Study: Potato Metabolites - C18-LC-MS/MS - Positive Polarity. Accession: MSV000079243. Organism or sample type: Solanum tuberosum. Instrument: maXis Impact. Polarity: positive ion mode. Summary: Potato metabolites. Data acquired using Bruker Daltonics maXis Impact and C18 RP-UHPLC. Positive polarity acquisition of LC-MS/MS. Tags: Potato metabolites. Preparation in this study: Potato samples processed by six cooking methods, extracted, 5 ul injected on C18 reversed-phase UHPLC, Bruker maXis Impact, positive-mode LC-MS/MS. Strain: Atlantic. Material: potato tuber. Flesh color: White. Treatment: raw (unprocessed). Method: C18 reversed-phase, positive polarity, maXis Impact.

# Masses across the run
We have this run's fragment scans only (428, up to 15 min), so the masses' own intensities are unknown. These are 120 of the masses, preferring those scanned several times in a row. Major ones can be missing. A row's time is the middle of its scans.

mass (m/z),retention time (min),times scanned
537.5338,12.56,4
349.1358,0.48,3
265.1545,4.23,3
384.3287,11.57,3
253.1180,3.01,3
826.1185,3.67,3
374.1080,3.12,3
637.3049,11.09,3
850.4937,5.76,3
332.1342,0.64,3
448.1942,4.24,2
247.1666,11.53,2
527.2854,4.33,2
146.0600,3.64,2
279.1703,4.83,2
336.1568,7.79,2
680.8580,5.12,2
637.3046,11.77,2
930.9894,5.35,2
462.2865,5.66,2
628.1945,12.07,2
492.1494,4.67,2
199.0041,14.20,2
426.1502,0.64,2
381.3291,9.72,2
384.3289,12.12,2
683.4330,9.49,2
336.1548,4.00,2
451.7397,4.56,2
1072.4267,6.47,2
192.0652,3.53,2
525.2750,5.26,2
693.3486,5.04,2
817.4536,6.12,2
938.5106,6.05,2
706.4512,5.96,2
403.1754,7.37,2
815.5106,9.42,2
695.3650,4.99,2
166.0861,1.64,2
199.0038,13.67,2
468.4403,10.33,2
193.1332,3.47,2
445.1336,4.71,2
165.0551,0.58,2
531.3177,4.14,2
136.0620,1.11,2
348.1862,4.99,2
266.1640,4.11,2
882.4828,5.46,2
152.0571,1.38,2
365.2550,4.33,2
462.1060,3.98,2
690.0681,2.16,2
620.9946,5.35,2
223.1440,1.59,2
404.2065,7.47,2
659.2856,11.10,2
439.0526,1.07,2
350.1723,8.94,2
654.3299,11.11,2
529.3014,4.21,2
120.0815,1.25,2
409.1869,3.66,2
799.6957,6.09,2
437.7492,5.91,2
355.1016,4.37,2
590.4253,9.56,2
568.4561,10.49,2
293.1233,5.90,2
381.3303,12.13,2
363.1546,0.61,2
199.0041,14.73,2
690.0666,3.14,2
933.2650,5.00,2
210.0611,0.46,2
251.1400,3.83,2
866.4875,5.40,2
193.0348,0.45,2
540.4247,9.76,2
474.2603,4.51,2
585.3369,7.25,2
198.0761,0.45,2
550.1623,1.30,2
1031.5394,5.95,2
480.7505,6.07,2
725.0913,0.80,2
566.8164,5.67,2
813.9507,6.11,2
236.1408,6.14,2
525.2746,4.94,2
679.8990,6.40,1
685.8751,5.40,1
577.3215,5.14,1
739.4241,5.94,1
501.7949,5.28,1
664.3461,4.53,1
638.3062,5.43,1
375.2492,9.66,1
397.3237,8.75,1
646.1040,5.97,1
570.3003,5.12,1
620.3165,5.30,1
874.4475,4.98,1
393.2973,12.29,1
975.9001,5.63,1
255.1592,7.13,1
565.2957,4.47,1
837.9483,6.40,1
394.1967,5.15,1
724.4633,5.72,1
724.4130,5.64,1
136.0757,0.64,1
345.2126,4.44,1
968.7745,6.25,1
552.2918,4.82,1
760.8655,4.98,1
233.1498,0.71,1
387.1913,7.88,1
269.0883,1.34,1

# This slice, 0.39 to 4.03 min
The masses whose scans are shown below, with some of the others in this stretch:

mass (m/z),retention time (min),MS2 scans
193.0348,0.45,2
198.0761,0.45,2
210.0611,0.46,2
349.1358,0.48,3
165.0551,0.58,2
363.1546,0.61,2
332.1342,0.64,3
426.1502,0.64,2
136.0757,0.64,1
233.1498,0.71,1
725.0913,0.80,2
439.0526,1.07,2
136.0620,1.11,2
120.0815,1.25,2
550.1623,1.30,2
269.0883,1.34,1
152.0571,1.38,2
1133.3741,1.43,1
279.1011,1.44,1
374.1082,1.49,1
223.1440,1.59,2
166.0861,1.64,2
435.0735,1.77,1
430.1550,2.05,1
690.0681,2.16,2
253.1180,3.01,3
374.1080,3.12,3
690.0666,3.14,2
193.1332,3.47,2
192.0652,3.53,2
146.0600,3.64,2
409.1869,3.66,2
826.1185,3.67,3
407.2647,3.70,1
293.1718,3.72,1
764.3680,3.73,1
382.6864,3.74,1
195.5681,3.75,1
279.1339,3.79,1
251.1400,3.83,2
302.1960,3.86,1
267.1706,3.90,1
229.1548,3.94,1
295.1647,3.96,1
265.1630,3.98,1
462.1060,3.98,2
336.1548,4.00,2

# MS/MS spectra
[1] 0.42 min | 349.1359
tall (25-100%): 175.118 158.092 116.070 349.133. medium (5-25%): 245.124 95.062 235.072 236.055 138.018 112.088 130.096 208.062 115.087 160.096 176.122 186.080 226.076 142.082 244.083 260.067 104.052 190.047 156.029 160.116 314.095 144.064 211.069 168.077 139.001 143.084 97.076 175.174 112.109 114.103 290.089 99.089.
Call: C12H21N4O8+; most likely C12H20N4O8 as [M+H]+. No structure assigned. Estimated probability 0.88. Likely class: Carboxylic acids and derivatives.
Assigned peaks:
  m/z 97.076 C5H9N2+
  m/z 114.103 C5H12N3+
  m/z 115.087 C5H11N2O+
  m/z 116.070 C5H10NO2+
  m/z 138.018 C6H4NO3+
  m/z 156.029 C6H6NO4+
  m/z 158.092 C6H12N3O2+
  m/z 160.096 C7H14NO3+
  m/z 168.077 C7H10N3O2+
  m/z 175.118 C6H15N4O2+
  m/z 208.062 C10H10NO4+
  m/z 235.072 C11H11N2O4+
  m/z 236.055 C11H10NO5+
  m/z 244.083 C10H14NO6+
  m/z 245.124 C9H17N4O4+
  m/z 260.067 C12H10N3O4+
  m/z 349.133 C12H21N4O8+ (precursor)
Structure candidates for C12H20N4O8 [M+H]+, most likely first:
  N=C(N)NCCCC(NC(=O)C(O)(CC(=O)O)CC(=O)O)C(=O)O 0.26
  N2-(2-Carboxymethyl-2-hydroxysuccinoyl)arginine, COC(=O)C(O)(CC(=O)O)C(=O)NC(CCCNC(=N)N)C(=O)O 0.06
  not listed 0.68

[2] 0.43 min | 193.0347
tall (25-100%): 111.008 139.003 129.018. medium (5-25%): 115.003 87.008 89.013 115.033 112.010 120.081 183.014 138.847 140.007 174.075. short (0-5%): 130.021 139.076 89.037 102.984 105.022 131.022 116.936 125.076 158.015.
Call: [M+H]+ of C6H8O7, probably Citric acid, O=C(O)CC(O)(CC(=O)O)C(=O)O. Estimated probability 0.71. Likely class: Carboxylic acids and derivatives. This scan alone may not settle the call.
Assigned peaks:
  m/z 87.008 C3H3O3+
  m/z 111.008 C5H3O3+
  m/z 115.003 C4H3O4+ (loss of C2H6O3)
  m/z 129.018 C5H5O4+ (loss of CH2O2 + H2O)
Structure candidates for C6H8O7 [M+H]+, most likely first:
  Citric acid, O=C(O)CC(O)(CC(=O)O)C(=O)O 0.71
  2-(dioxiran-3-ylmethyl)-2-hydroxybutanedioic acid, O=C(O)CC(O)(CC1OO1)C(=O)O 0.10
  not listed 0.19

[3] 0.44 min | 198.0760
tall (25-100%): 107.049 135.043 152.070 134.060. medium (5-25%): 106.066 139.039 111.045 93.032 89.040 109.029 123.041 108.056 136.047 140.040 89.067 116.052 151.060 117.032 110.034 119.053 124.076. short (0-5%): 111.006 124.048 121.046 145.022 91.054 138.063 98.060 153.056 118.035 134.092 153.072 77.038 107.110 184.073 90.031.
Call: [M+H]+ of C9H11NO4; best candidate, uncertain: dopa, NC(Cc1ccc(O)c(O)c1)C(=O)O. Estimated probability 0.54. Likely class: Carboxylic acids and derivatives.
Assigned peaks:
  m/z 91.054 C7H7+
  m/z 93.032 C6H5O+
  m/z 98.060 C5H8NO+
  m/z 107.049 C7H7O+ (loss of C2H5NO3)
  m/z 108.056 C7H8O+•
  m/z 109.029 C6H5O2+ (loss of C3H7NO2)
  m/z 124.076 C7H10NO+ (loss of C2H2O3)
  m/z 134.060 C8H8NO+ (loss of CH2O2 + H2O)
  m/z 135.043 C8H7O2+ (loss of CH5NO2)
  m/z 139.039 C7H7O3+ (loss of C2H5NO)
  m/z 152.070 C8H10NO2+ (loss of CH2O2)
  m/z 153.056 C8H9O3+ (loss of CH3NO)
Structure candidates for C9H11NO4 [M+H]+, most likely first:
  dopa, NC(Cc1ccc(O)c(O)c1)C(=O)O 0.54
  NC(O)Cc1ccc(O)c(OC=O)c1 (in silico) 0.09
  not listed 0.37

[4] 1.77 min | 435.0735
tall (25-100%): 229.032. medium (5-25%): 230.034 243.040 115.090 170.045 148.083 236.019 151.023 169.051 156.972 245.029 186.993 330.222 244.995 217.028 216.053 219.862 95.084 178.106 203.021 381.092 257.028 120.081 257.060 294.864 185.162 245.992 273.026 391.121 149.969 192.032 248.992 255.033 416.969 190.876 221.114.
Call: By mass alone: 120.081 C8H10N+.

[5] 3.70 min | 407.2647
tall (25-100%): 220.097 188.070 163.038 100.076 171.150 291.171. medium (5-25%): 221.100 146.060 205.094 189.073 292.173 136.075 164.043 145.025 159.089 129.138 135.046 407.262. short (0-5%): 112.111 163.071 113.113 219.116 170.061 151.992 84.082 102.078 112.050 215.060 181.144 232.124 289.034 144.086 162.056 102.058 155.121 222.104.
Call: C21H35N4O4+; most likely C21H34N4O4 as [M+H]+. No structure assigned. This scan alone may not settle the call. Estimated probability 0.88.
Assigned peaks:
  m/z 100.076 C5H10NO+
  m/z 112.111 C7H14N+
  m/z 129.138 C7H17N2+
  m/z 136.075 C8H10NO+
  m/z 145.025 C4H5N2O4+
  m/z 146.060 C9H8NO+
  m/z 163.038 C9H7O3+
  m/z 163.071 C5H11N2O4+
  m/z 171.150 C9H19N2O+
  m/z 188.070 C11H10NO2+
  m/z 205.094 C6H13N4O4+
  m/z 220.097 C12H14NO3+
  m/z 291.171 C16H23N2O3+
  m/z 407.262 C21H35N4O4+ (precursor)

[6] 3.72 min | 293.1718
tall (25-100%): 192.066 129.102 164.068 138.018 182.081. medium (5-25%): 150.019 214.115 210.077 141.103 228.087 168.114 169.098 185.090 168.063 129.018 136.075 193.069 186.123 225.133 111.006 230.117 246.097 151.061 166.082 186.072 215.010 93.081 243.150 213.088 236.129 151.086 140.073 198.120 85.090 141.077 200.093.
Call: By mass alone: 141.103 C7H13N2O+.

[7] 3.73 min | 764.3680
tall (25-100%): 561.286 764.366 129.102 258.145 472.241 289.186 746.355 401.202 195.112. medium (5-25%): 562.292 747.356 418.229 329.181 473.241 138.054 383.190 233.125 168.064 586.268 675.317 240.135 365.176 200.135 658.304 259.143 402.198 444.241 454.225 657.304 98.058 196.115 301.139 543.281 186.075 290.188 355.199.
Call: [M+H]+ of C31H53N7O15; a weak lead is CC(=O)NC1C(O)OC(CO)C(O)C1OC(C)C(=O)NC(C)C(=O)NC(CCC(=O)NC(CCCCN)C(=O)NC(C)C(=O)NC(C)C(=O)O)C(=O)O or something close to it. Estimated probability 0.61. Likely class: Polypeptides.
Assigned peaks:
  m/z 129.102 C6H13N2O+
  m/z 138.054 C7H8NO2+
  m/z 195.112 C10H15N2O2+
  m/z 233.125 C8H17N4O4+
  m/z 240.135 C11H18N3O3+
  m/z 259.143 C15H19N2O2+
  m/z 289.186 C12H25N4O4+
  m/z 658.304 C27H44N7O12+
  m/z 675.317 C28H47N6O13+ (loss of C3H7NO2)
  m/z 746.355 C31H52N7O14+ (loss of H2O)
  m/z 764.366 C31H54N7O15+ (precursor)

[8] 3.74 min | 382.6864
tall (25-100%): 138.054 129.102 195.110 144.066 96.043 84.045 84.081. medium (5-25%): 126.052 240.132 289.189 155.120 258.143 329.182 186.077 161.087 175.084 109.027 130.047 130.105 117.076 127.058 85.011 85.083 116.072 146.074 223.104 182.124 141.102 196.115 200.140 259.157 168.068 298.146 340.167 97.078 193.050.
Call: By mass alone: 144.066 C6H10NO3+, 84.081 C5H10N+, 84.045 C4H6NO+.

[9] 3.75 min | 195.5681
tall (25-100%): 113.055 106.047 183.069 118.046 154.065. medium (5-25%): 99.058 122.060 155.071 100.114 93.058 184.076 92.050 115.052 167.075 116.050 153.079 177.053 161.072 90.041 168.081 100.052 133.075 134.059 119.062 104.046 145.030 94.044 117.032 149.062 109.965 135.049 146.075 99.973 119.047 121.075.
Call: No annotation.

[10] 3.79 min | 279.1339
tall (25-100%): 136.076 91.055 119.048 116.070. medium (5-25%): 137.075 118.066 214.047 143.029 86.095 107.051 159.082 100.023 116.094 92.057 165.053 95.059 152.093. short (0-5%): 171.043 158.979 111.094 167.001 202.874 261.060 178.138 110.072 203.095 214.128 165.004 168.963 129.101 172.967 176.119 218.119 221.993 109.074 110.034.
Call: C14H19N2O4+; most likely C14H18N2O4 as [M+H]+. No structure assigned. Estimated probability 0.88. Likely class: Carboxylic acids and derivatives.
Assigned peaks:
  m/z 86.095 C5H12N+
  m/z 95.059 C5H7N2+
  m/z 116.070 C5H10NO2+
  m/z 118.066 C8H8N+
  m/z 119.048 C8H7O+
  m/z 136.076 C8H10NO+
  m/z 171.043 C11H7O2+
  m/z 218.119 C13H16NO2+ (loss of CH3NO2)

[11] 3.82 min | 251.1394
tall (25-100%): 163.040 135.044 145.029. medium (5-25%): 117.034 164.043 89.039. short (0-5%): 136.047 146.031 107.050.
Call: [M+H]+ of C13H18N2O3, probably Caffeoyl putrescin, NCCCCNC(=O)C=Cc1ccc(O)c(O)c1. Estimated probability 0.88. Likely class: Cinnamic acids and derivatives.
Assigned peaks:
  m/z 89.039 C7H5+
  m/z 117.034 C8H5O+
  m/z 135.044 C8H7O2+ (*C=Cc1ccc(O)c(O)c1)
  m/z 163.040 C9H7O3+ caffeoyl acylium
Structure candidates for C13H18N2O3 [M+H]+, most likely first:
  Caffeoyl putrescin, NCCCCNC(=O)C=Cc1ccc(O)c(O)c1 0.88
  not listed 0.12

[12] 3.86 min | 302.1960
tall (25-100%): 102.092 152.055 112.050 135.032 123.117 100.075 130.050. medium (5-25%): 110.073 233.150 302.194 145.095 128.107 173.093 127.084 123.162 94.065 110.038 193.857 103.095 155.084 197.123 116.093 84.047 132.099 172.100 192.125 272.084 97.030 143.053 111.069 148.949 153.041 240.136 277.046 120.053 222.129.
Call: By mass alone: 130.050 C5H8NO3+, 123.117 C9H15+, 94.065 C6H8N+.

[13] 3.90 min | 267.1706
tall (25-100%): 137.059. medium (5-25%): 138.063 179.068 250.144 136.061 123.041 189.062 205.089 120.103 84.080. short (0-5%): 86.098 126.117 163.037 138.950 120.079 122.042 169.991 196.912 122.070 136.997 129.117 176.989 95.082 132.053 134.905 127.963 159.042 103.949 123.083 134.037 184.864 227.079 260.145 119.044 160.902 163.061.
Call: Ion formula probably C14H23N2O3+. Estimated probability 0.80.
Assigned peaks:
  m/z 84.080 C5H10N+
  m/z 120.103 C5H14NO2+
  m/z 137.059 C8H9O2+
  m/z 250.144 C14H20NO3+ (loss of NH3)

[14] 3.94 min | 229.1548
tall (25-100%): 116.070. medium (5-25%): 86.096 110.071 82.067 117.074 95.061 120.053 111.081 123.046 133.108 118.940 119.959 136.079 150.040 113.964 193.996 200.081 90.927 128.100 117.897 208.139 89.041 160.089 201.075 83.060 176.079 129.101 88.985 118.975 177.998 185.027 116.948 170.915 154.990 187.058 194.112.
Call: Ion formula probably C11H21N2O3+. Estimated probability 0.54.
Assigned peaks:
  m/z 83.060 C4H7N2+
  m/z 86.096 C5H12N+
  m/z 95.061 C5H7N2+
  m/z 111.081 C7H11O+
  m/z 116.070 C5H10NO2+
  m/z 129.101 C6H13N2O+

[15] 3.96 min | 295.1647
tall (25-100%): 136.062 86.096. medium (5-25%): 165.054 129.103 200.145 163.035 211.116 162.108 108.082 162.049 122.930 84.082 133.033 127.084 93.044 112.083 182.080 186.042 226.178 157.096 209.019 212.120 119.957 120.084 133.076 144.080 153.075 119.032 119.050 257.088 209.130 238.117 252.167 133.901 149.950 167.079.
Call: C15H23N2O4+; most likely C15H22N2O4 as [M+H]+. No structure assigned. This scan alone may not settle the call. Estimated probability 0.75.
Assigned peaks:
  m/z 84.082 C5H10N+
  m/z 86.096 C5H12N+
  m/z 93.044 C5H5N2+
  m/z 108.082 C7H10N+
  m/z 119.050 C8H7O+
  m/z 129.103 C6H13N2O+
  m/z 133.076 C8H9N2+
  m/z 136.062 C7H8N2O+•
  m/z 144.080 C10H10N+
  m/z 157.096 C7H13N2O2+
  m/z 165.054 C9H9O3+
  m/z 182.080 C9H12NO3+
  m/z 200.145 C14H18N+ (loss of CH5NO4)
Structure candidates for C15H22N2O4 [M+H]+, most likely first:
  H-Leu-Tyr-OH, CC(C)CC(N)C(=O)NC(Cc1ccc(O)cc1)C(=O)O 0.11
  2-(6-aminohexanoylamino)-3-(4-hydroxyphenyl)propanoic acid, NCCCCCC(=O)NC(Cc1ccc(O)cc1)C(=O)O 0.08
  2-(5-aminohexanoylamino)-3-(4-hydroxyphenyl)propanoic acid, CC(N)CCCC(=O)NC(Cc1ccc(O)cc1)C(=O)O 0.03
  not listed 0.78

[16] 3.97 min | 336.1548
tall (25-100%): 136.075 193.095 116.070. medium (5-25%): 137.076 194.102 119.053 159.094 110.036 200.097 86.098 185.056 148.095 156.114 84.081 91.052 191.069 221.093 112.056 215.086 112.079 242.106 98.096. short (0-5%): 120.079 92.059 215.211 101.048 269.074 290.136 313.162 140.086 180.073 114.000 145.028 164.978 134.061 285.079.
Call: Ion formula probably C16H22N3O5+. Estimated probability 0.56.
Assigned peaks:
  m/z 84.081 C5H10N+
  m/z 98.096 C6H12N+
  m/z 110.036 C4H4N3O+
  m/z 116.070 C5H10NO2+
  m/z 136.075 C8H10NO+
  m/z 145.028 C9H5O2+
  m/z 148.095 C6H14NO3+
  m/z 185.056 C7H9N2O4+
  m/z 191.069 C11H11O3+
  m/z 194.102 C7H16NO5+
  m/z 221.093 C11H13N2O3+
Structure candidates for C16H21N3O5 [M+H]+, most likely first:
  Gly-Tyr-Pro, NCC(=O)NC(Cc1ccc(O)cc1)C(=O)N1CCCC1C(=O)O 0.23
  Tyr-Gly-Pro, NC(Cc1ccc(O)cc1)C(=O)NCC(=O)N1CCCC1C(=O)O 0.05
  not listed 0.72

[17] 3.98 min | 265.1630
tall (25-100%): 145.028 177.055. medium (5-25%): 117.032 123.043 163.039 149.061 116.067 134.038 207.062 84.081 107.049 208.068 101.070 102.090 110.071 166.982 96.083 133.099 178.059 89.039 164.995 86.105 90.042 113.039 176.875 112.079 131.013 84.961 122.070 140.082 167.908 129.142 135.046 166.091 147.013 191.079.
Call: By mass alone: 101.070 C4H9N2O+, 89.039 C7H5+, 84.081 C5H10N+.

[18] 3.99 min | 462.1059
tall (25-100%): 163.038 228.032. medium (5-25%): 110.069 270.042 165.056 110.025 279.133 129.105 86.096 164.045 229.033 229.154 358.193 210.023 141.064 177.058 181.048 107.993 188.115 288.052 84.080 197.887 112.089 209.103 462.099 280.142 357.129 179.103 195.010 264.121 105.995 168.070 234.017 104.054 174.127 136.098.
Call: C18H24NO11S+; most likely C18H23NO11S as [M+H]+. No structure assigned. This scan alone may not settle the call. Estimated probability 0.88.
Assigned peaks:
  m/z 84.080 C5H10N+
  m/z 86.096 C5H12N+
  m/z 105.995 C2H4NO2S+
  m/z 107.993 CH2NO5+
  m/z 136.098 C5H14NO3+
  m/z 163.038 C9H7O3+
  m/z 165.056 C12H7N+•
  m/z 174.127 C12H16N+
  m/z 177.058 C7H13O3S+
  m/z 181.048 C9H9O4+
  m/z 195.010 C9H7O3S+
  m/z 209.103 C8H17O6+
  m/z 228.032 C9H10NO4S+
  m/z 270.042 C11H12NO5S+
  m/z 288.052 C11H14NO6S+

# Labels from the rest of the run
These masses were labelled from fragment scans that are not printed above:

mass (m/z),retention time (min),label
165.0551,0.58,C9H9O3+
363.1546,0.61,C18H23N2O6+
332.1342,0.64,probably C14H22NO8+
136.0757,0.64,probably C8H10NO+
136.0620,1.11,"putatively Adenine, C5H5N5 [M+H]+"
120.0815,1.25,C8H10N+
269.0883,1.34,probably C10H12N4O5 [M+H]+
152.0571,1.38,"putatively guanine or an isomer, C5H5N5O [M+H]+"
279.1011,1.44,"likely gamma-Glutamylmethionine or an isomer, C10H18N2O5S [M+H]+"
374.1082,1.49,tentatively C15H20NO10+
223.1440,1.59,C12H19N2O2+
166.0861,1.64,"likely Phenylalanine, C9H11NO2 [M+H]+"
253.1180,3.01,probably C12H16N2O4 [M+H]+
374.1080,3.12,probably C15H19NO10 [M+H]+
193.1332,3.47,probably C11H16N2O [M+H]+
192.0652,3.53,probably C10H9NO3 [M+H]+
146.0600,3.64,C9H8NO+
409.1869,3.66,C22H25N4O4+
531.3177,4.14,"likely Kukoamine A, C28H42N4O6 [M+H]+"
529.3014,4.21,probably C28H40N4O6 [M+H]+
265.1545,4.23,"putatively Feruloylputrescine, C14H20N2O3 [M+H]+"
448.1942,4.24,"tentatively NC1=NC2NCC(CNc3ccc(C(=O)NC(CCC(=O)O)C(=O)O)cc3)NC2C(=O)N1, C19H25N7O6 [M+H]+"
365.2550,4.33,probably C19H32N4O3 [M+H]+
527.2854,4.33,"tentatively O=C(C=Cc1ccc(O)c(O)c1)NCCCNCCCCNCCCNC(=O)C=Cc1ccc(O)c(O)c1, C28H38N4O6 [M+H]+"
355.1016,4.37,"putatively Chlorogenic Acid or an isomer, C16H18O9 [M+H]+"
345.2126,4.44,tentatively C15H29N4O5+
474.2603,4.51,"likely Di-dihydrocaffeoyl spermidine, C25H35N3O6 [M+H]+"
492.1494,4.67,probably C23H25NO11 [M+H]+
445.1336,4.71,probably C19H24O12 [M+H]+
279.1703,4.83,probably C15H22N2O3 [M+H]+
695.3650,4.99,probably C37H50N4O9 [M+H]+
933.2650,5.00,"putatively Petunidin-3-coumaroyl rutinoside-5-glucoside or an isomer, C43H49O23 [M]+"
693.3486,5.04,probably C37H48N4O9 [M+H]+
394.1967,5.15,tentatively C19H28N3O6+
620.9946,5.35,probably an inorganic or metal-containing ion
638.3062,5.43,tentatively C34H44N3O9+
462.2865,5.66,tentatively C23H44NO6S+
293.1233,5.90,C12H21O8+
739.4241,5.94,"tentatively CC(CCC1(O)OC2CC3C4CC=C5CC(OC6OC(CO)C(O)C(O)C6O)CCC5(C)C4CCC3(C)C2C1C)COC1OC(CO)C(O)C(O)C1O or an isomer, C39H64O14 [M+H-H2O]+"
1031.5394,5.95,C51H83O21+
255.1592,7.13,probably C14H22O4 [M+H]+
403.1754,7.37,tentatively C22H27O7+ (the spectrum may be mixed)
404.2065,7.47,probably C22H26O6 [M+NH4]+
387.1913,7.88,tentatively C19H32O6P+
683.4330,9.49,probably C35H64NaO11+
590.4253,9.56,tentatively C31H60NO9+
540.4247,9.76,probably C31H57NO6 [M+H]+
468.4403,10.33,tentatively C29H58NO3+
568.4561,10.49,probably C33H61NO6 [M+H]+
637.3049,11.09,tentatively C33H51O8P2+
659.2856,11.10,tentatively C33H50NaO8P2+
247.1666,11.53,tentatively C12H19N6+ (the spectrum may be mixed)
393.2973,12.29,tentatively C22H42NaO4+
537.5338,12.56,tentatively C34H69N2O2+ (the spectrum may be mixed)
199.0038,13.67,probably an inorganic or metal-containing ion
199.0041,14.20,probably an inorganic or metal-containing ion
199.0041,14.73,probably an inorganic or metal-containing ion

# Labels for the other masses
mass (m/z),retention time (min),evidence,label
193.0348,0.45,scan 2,"likely Citric acid, C6H8O7 [M+H]+"
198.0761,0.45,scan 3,"tentatively dopa, C9H11NO4 [M+H]+"
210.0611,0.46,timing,probably [M+NH4]+ of the molecule that gives 193.0348 (likely Citric acid)
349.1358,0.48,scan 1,probably C12H20N4O8 [M+H]+
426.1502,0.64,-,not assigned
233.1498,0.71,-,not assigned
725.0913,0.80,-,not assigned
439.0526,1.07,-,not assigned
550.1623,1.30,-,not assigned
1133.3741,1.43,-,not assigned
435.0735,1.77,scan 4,not assigned
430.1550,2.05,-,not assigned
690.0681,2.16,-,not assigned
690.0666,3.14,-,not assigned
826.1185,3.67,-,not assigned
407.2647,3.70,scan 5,probably C21H34N4O4 [M+H]+
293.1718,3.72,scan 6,not assigned
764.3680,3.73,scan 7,"tentatively CC(=O)NC1C(O)OC(CO)C(O)C1OC(C)C(=O)NC(C)C(=O)NC(CCC(=O)NC(CCCCN)C(=O)NC(C)C(=O)NC(C)C(=O)O)C(=O)O or an isomer, C31H53N7O15 [M+H]+"
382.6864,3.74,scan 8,not assigned
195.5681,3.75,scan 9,not assigned
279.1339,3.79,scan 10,probably C14H18N2O4 [M+H]+
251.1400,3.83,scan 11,"likely Caffeoyl putrescin, C13H18N2O3 [M+H]+"
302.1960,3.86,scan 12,not assigned
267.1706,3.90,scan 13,tentatively C14H23N2O3+
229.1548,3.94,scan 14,tentatively C11H21N2O3+
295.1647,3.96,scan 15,probably C15H22N2O4 [M+H]+
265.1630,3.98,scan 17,not assigned
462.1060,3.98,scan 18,probably C18H23NO11S [M+H]+
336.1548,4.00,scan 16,tentatively C16H22N3O5+
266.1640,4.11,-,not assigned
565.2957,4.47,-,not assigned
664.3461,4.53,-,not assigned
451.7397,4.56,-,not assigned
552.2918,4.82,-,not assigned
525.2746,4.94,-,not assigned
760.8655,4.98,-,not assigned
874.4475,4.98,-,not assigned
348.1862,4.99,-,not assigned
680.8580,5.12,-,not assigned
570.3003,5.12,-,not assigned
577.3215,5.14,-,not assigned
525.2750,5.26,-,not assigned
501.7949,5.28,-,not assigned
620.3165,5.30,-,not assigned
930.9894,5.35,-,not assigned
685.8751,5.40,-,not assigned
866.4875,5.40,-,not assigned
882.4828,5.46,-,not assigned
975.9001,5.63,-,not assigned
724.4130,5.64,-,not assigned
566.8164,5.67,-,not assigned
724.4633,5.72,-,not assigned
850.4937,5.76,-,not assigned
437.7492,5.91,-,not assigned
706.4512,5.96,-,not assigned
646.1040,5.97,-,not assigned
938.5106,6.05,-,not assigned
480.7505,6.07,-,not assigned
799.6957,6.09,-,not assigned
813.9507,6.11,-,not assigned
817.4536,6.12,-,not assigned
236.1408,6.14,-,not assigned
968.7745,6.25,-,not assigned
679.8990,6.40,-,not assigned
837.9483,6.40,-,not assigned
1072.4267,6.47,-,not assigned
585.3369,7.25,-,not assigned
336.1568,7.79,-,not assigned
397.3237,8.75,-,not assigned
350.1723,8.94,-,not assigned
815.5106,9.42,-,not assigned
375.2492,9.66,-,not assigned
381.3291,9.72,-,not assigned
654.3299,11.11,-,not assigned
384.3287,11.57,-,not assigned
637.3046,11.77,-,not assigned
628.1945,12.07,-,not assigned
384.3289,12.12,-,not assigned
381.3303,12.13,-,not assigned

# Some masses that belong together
- At 0.45 min, 2 masses probably come from one molecule, likely Citric acid (C6H8O7): 193.0348 [M+H]+ and 210.0611 [M+NH4]+.